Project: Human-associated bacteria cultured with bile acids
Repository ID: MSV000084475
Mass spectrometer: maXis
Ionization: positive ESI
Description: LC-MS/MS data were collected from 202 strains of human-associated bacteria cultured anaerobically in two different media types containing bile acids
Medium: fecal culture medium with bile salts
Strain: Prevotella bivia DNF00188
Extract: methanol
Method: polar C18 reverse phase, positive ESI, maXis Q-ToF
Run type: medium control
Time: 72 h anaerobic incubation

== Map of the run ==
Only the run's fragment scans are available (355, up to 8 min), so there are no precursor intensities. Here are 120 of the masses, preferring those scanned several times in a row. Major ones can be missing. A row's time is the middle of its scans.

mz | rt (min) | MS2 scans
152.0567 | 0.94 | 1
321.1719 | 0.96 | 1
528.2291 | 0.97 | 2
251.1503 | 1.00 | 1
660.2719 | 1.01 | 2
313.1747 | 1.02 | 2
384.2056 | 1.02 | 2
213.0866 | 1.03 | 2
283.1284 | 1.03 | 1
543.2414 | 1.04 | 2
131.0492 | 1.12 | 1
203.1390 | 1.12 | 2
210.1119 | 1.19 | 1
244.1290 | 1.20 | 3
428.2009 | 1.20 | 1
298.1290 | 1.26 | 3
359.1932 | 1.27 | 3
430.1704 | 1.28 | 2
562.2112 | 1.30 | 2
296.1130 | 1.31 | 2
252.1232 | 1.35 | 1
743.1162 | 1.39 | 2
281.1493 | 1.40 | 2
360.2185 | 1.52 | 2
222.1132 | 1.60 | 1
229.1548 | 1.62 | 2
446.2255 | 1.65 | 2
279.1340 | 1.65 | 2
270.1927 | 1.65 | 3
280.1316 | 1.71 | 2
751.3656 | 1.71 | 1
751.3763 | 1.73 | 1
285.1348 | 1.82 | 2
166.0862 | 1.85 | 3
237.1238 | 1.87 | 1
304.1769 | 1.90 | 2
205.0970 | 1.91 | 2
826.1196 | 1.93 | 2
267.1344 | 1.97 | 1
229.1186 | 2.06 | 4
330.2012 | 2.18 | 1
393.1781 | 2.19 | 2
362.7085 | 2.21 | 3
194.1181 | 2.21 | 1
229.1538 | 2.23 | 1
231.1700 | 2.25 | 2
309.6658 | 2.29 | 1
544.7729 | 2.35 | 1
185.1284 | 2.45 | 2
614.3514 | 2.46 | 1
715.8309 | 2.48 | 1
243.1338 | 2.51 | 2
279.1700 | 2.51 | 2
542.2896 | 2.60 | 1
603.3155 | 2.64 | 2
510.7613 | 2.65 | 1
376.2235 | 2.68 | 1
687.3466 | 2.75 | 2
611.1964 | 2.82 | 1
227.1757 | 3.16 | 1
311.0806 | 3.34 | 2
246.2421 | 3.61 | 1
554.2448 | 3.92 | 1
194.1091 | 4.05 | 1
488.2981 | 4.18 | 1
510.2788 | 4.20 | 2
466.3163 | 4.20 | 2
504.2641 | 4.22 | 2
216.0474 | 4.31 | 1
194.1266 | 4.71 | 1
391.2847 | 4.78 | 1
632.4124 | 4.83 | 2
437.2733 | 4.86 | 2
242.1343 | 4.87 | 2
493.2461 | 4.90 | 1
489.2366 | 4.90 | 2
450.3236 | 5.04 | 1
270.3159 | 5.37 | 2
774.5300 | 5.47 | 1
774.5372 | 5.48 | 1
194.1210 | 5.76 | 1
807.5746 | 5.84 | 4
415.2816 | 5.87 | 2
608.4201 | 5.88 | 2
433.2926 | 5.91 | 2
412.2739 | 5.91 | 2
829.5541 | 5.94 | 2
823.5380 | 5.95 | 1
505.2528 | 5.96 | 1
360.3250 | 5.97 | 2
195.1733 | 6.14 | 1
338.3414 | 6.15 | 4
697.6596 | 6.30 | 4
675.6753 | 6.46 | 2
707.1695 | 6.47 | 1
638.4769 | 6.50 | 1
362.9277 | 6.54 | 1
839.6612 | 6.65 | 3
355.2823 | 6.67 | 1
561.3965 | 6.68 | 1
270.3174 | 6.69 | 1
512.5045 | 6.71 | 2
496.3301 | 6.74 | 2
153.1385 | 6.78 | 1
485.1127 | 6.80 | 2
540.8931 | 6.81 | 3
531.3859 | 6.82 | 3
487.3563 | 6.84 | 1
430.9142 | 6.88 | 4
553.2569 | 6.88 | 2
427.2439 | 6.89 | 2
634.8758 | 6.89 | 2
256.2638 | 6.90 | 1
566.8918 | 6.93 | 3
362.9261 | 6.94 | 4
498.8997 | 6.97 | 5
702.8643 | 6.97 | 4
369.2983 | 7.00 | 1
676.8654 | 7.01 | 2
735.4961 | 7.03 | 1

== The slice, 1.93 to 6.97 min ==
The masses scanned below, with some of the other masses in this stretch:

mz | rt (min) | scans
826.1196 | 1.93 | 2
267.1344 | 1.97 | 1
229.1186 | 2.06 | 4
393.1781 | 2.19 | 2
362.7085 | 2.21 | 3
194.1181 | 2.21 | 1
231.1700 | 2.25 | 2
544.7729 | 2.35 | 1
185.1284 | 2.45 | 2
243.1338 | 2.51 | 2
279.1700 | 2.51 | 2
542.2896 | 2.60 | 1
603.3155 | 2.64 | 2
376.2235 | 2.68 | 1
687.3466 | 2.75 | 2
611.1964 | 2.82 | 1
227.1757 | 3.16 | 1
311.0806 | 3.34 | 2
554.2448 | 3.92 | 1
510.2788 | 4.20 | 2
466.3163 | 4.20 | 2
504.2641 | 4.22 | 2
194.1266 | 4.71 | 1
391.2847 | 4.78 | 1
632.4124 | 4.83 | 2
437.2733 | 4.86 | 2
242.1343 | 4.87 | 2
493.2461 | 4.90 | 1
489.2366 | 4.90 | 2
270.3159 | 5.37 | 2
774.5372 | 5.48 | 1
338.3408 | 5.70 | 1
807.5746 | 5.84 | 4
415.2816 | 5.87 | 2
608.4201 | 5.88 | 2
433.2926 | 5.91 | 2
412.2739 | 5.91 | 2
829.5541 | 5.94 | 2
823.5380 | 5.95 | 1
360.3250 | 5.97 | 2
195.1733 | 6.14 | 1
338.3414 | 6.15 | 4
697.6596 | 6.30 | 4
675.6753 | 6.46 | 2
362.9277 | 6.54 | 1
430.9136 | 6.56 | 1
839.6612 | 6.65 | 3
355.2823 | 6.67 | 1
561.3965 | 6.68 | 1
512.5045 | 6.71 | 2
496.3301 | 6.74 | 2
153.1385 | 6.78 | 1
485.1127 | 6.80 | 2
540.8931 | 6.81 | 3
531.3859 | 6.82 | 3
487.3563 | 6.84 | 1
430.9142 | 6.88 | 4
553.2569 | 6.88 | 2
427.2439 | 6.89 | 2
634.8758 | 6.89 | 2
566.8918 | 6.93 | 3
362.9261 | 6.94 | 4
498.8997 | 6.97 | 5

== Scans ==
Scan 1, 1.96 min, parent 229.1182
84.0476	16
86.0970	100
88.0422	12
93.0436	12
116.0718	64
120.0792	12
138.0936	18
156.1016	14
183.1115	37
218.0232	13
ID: Ion formula C10H17N2O4+; adduct and structure open.

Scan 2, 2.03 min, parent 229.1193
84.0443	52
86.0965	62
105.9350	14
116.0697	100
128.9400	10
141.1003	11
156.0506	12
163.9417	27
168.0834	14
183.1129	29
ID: Likely formula C10H16N2O4 ([M+H]+, ion C10H17N2O4+). Likely class: Carboxylic acids and derivatives. A better scan would help confirm this.
Peak assignments:
183.1129 C9H15N2O2+ (loss of CH2O2)
116.0697 C5H10NO2+ (loss of C5H7NO2)
86.0965 C5H12N+ (loss of C5H5NO4)
84.0443 C4H6NO+ (loss of C6H11NO3)

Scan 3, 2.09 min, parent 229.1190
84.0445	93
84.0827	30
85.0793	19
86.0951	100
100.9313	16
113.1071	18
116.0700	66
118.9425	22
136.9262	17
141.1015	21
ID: Ion formula C10H17N2O4+; adduct and structure open. A better scan would help confirm this.

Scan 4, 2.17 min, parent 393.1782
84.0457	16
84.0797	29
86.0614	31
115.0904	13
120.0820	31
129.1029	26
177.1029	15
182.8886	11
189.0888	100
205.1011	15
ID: Tentative composition C18H25N4O6+. A better scan would help confirm this.
Peak assignments:
205.1011 C16H13+
189.0888 C10H11N3O+•
177.1029 C10H13N2O+
129.1029 C6H13N2O+

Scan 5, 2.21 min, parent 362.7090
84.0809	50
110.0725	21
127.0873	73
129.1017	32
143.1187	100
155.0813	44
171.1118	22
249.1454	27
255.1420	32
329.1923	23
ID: Small ions: 143.1187 C7H15N2O+, 127.0873 C6H11N2O+, 84.0809 C5H10N+.

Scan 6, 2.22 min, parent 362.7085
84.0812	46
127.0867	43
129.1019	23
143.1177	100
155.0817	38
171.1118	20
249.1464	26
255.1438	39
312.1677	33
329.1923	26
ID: Small ions: 84.0812 C5H10N+.

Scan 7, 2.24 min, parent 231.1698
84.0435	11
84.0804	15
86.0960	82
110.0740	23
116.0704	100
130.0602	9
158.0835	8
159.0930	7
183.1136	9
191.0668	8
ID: Tentatively H-Ile-Val-OH, CCC(C)C(N)C(=O)NC(C(=O)O)C(C)C or a related isomer (C11H22N2O3, [M+H]+). Likely class: Carboxylic acids and derivatives. A better scan would help confirm this.
Candidates for C11H22N2O3 [M+H]+, with the chance of each:
0.10 H-Ile-Val-OH, CCC(C)C(N)C(=O)NC(C(=O)O)C(C)C
0.08 Leucylvaline, CC(C)CC(N)C(=O)NC(C(=O)O)C(C)C
0.82 other
Peak assignments:
183.1136 C9H15N2O2+
116.0704 C5H10NO2+ (loss of C6H13NO)
86.0960 C5H12N+ (loss of C6H11NO3)
84.0804 C5H10N+ (loss of C6H13NO3)
84.0435 C4H6NO+ (loss of C7H17NO2)

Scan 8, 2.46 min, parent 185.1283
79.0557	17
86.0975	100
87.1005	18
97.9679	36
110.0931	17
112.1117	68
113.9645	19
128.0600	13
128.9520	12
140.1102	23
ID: Tentative composition C9H17N2O2+.

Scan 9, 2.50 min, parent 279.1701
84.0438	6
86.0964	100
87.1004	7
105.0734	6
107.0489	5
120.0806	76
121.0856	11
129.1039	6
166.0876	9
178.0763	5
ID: Likely formula C15H22N2O3 ([M+H]+, ion C15H23N2O3+). Likely class: Carboxylic acids and derivatives. A better scan would help confirm this.
Candidates for C15H22N2O3 [M+H]+, with the chance of each:
0.08 H-Leu-Phe-OH, CC(C)CC(N)C(=O)NC(Cc1ccccc1)C(=O)O
0.07 H-Ile-Phe, CCC(C)C(N)C(=O)NC(Cc1ccccc1)C(=O)O
0.85 other
Peak assignments:
120.0806 C8H10N+ (loss of C7H13NO3)
107.0489 C7H7O+ (loss of C8H16N2O2)
86.0964 C5H12N+ (loss of C10H11NO3)
84.0438 C4H6NO+ (loss of C11H17NO2)

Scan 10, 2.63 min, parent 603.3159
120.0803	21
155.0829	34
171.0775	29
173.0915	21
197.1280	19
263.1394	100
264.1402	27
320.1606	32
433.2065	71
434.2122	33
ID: Likely formula C29H42N6O8 ([M+H]+, ion C29H43N6O8+). Likely class: Carboxylic acids and derivatives. A better scan would help confirm this.
Peak assignments:
320.1606 C16H22N3O4+
263.1394 C14H19N2O3+
197.1280 C10H17N2O2+
173.0915 C7H13N2O3+
120.0803 C8H10N+

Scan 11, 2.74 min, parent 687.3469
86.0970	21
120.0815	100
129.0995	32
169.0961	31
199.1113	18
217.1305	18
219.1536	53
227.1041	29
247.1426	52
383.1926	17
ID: Small ions: 120.0815 C8H10N+, 86.0970 C5H12N+.

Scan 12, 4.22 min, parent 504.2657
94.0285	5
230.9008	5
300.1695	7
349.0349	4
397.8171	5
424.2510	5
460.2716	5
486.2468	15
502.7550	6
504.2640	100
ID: Unassigned.

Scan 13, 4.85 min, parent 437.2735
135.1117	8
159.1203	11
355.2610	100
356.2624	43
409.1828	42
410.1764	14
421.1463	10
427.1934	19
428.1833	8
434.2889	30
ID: Tentative composition C25H41O4S+. A better scan would help confirm this. Much of the strong signal is not assigned to this ion.

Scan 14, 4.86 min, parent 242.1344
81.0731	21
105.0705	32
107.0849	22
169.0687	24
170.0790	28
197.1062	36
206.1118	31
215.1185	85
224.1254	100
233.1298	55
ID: Small ions: 105.0705 C8H9+.

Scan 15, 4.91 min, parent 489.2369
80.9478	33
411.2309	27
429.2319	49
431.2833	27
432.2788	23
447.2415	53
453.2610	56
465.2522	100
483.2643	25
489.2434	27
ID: Precursor loses HCl to 453.2610.

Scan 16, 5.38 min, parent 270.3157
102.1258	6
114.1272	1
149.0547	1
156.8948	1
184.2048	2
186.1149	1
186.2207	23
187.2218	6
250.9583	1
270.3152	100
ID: Ion formula C18H40N+; adduct and structure open. Likely class: Organonitrogen compounds. A better scan would help confirm this.
Peak assignments:
270.3152 C18H40N+ (precursor)
186.2207 C12H28N+ (loss of C6H12)
184.2048 C12H26N+ (loss of C6H14)
114.1272 C7H16N+ (loss of C11H24)

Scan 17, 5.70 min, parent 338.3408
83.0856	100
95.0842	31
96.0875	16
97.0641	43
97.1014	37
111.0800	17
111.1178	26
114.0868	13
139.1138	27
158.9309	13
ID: Likely formula C22H43NO ([M+H]+, ion C22H44NO+).
Peak assignments:
111.1178 C8H15+
111.0800 C7H11O+
97.1014 C7H13+
97.0641 C6H9O+
83.0856 C6H11+

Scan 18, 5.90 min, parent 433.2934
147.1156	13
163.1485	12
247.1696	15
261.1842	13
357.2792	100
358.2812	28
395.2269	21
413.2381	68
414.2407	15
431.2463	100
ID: Ion formula C24H42NaO5+; adduct and structure open. This ion alone may not settle the call.

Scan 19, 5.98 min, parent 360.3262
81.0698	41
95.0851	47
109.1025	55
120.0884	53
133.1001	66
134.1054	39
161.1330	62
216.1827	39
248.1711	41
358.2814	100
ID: Tentative composition C24H42NO+. A better scan would help confirm this. Much of the strong signal is not assigned to this ion.

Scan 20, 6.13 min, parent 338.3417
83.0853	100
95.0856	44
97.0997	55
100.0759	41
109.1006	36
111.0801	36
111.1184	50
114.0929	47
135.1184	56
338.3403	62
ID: Ion formula C22H44NO+; adduct and structure open. A better scan would help confirm this.

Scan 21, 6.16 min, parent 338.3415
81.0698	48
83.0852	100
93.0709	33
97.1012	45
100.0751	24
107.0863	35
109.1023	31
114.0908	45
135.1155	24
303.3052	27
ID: Likely formula C22H43NO ([M+H]+, ion C22H44NO+). Likely class: Fatty Acyls.
Peak assignments:
303.3052 C22H39+ (loss of H2O + NH3)
114.0908 C6H12NO+
107.0863 C8H11+
100.0751 C5H10NO+
97.1012 C7H13+
83.0852 C6H11+
81.0698 C6H9+

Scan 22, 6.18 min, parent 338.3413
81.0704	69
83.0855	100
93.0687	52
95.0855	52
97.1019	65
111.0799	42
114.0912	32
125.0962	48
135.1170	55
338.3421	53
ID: Likely formula C22H43NO ([M+H]+, ion C22H44NO+). Likely class: Fatty Acyls.
Peak assignments:
338.3421 C22H44NO+ (precursor)
135.1170 C10H15+
125.0962 C8H13O+
114.0912 C6H12NO+
111.0799 C7H11O+
97.1019 C7H13+
95.0855 C7H11+
83.0855 C6H11+
81.0704 C6H9+

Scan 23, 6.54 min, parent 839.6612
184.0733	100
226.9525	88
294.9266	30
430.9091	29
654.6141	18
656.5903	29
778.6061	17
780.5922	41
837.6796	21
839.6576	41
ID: Tentative composition C48H92N2O7P+. A better scan would help confirm this.

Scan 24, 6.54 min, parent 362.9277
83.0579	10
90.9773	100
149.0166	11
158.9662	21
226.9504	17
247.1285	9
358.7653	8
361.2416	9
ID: Likely salt cluster ion.

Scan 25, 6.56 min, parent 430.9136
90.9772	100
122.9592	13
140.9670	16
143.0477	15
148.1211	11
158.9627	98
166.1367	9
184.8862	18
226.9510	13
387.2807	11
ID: Likely salt cluster ion.

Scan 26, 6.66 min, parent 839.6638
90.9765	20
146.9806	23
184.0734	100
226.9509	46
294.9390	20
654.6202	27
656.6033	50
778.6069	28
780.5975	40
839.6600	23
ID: Tentatively the lipid PC O-40:5 (C48H88NO7P, [M+NH4]+).

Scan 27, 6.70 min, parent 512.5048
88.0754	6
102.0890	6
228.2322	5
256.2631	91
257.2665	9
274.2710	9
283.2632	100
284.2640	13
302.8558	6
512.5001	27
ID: Ion formula C32H66NO3+; adduct and structure open. A better scan would help confirm this.
Peak assignments:
512.5001 C32H66NO3+ (precursor)
283.2632 C18H35O2+
256.2631 C16H34NO+
228.2322 C14H30NO+
88.0754 C4H10NO+

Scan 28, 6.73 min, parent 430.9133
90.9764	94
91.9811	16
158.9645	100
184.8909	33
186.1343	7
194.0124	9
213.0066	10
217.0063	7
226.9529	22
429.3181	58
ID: Likely salt cluster ion.

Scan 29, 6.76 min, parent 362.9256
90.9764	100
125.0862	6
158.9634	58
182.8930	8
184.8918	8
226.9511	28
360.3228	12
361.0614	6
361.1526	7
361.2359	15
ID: Likely salt cluster ion.

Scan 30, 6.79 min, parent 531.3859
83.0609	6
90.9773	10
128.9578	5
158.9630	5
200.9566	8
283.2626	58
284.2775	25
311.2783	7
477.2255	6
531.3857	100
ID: Small ions: 83.0609 C4H7N2+.

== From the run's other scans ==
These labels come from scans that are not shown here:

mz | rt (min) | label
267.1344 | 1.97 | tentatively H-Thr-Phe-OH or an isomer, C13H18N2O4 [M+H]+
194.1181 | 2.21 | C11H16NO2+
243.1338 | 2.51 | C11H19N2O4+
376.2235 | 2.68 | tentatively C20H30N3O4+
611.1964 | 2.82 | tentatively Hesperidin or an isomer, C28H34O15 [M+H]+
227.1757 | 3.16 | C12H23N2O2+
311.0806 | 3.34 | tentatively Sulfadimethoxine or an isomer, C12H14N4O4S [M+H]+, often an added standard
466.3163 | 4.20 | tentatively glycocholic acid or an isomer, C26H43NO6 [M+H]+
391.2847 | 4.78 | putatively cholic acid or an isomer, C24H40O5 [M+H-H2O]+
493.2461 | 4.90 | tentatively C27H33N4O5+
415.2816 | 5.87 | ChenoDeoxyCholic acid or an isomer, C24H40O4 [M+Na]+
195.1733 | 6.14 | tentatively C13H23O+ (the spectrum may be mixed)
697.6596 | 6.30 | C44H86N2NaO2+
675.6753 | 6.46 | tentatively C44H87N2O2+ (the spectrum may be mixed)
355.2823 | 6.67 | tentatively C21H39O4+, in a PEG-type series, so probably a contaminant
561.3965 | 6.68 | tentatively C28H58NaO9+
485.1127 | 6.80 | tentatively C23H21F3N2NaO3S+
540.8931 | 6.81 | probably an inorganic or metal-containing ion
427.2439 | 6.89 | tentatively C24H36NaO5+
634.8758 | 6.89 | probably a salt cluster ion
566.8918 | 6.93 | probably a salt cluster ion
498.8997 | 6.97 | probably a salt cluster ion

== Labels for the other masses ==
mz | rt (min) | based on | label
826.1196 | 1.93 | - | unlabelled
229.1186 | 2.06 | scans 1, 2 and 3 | probably C10H16N2O4 [M+H]+
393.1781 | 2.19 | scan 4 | tentatively C18H25N4O6+
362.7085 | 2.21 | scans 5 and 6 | unlabelled
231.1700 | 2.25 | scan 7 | tentatively H-Ile-Val-OH or an isomer, C11H22N2O3 [M+H]+
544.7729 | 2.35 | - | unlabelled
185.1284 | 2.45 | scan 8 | tentatively C9H17N2O2+
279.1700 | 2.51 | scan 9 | probably C15H22N2O3 [M+H]+
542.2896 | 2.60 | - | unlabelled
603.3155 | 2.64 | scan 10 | probably C29H42N6O8 [M+H]+
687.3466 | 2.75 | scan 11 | unlabelled
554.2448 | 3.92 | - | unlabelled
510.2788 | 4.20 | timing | probably [M+2Na-H]+ of the molecule that gives 466.3163 (tentatively glycocholic acid or an isomer)
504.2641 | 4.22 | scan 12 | unlabelled
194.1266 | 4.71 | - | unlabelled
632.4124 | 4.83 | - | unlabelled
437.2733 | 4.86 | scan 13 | tentatively C25H41O4S+ (the spectrum may be mixed)
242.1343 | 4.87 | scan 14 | unlabelled
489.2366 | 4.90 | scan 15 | unlabelled
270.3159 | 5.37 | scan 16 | probably C18H40N+
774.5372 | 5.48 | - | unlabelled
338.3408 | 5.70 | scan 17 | probably C22H43NO [M+H]+
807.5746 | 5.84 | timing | probably [2M+Na]+ of the molecule that gives 415.2816 (ChenoDeoxyCholic acid or an isomer)
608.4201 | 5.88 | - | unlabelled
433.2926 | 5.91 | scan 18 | probably C24H42NaO5+
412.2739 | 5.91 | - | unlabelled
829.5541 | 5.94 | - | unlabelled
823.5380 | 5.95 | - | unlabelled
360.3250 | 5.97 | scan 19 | tentatively C24H42NO+ (the spectrum may be mixed)
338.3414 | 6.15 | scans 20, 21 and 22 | probably C22H43NO [M+H]+
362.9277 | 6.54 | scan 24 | probably a salt cluster ion
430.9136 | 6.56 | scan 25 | probably a salt cluster ion
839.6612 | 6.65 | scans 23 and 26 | tentatively PC O-40:5, C48H88NO7P [M+NH4]+
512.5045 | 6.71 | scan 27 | probably C32H66NO3+
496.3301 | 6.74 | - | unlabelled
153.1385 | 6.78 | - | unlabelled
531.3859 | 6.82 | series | probably an ethoxylated polymer, one of a series 44.026 Da apart in neutral mass
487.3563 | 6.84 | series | probably an ethoxylated polymer, one of a series 44.026 Da apart in neutral mass
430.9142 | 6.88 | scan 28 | probably a salt cluster ion
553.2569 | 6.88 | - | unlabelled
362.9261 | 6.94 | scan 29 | probably a salt cluster ion

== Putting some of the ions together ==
- At 4.20 min, 2 masses probably come from one molecule, tentatively glycocholic acid or an isomer (C26H43NO6): 466.3163 [M+H]+ and 510.2788 [M+2Na-H]+.
- At 5.87 min, 2 masses probably come from one molecule, ChenoDeoxyCholic acid or an isomer (C24H40O4): 415.2816 [M+Na]+ and 807.5746 [2M+Na]+.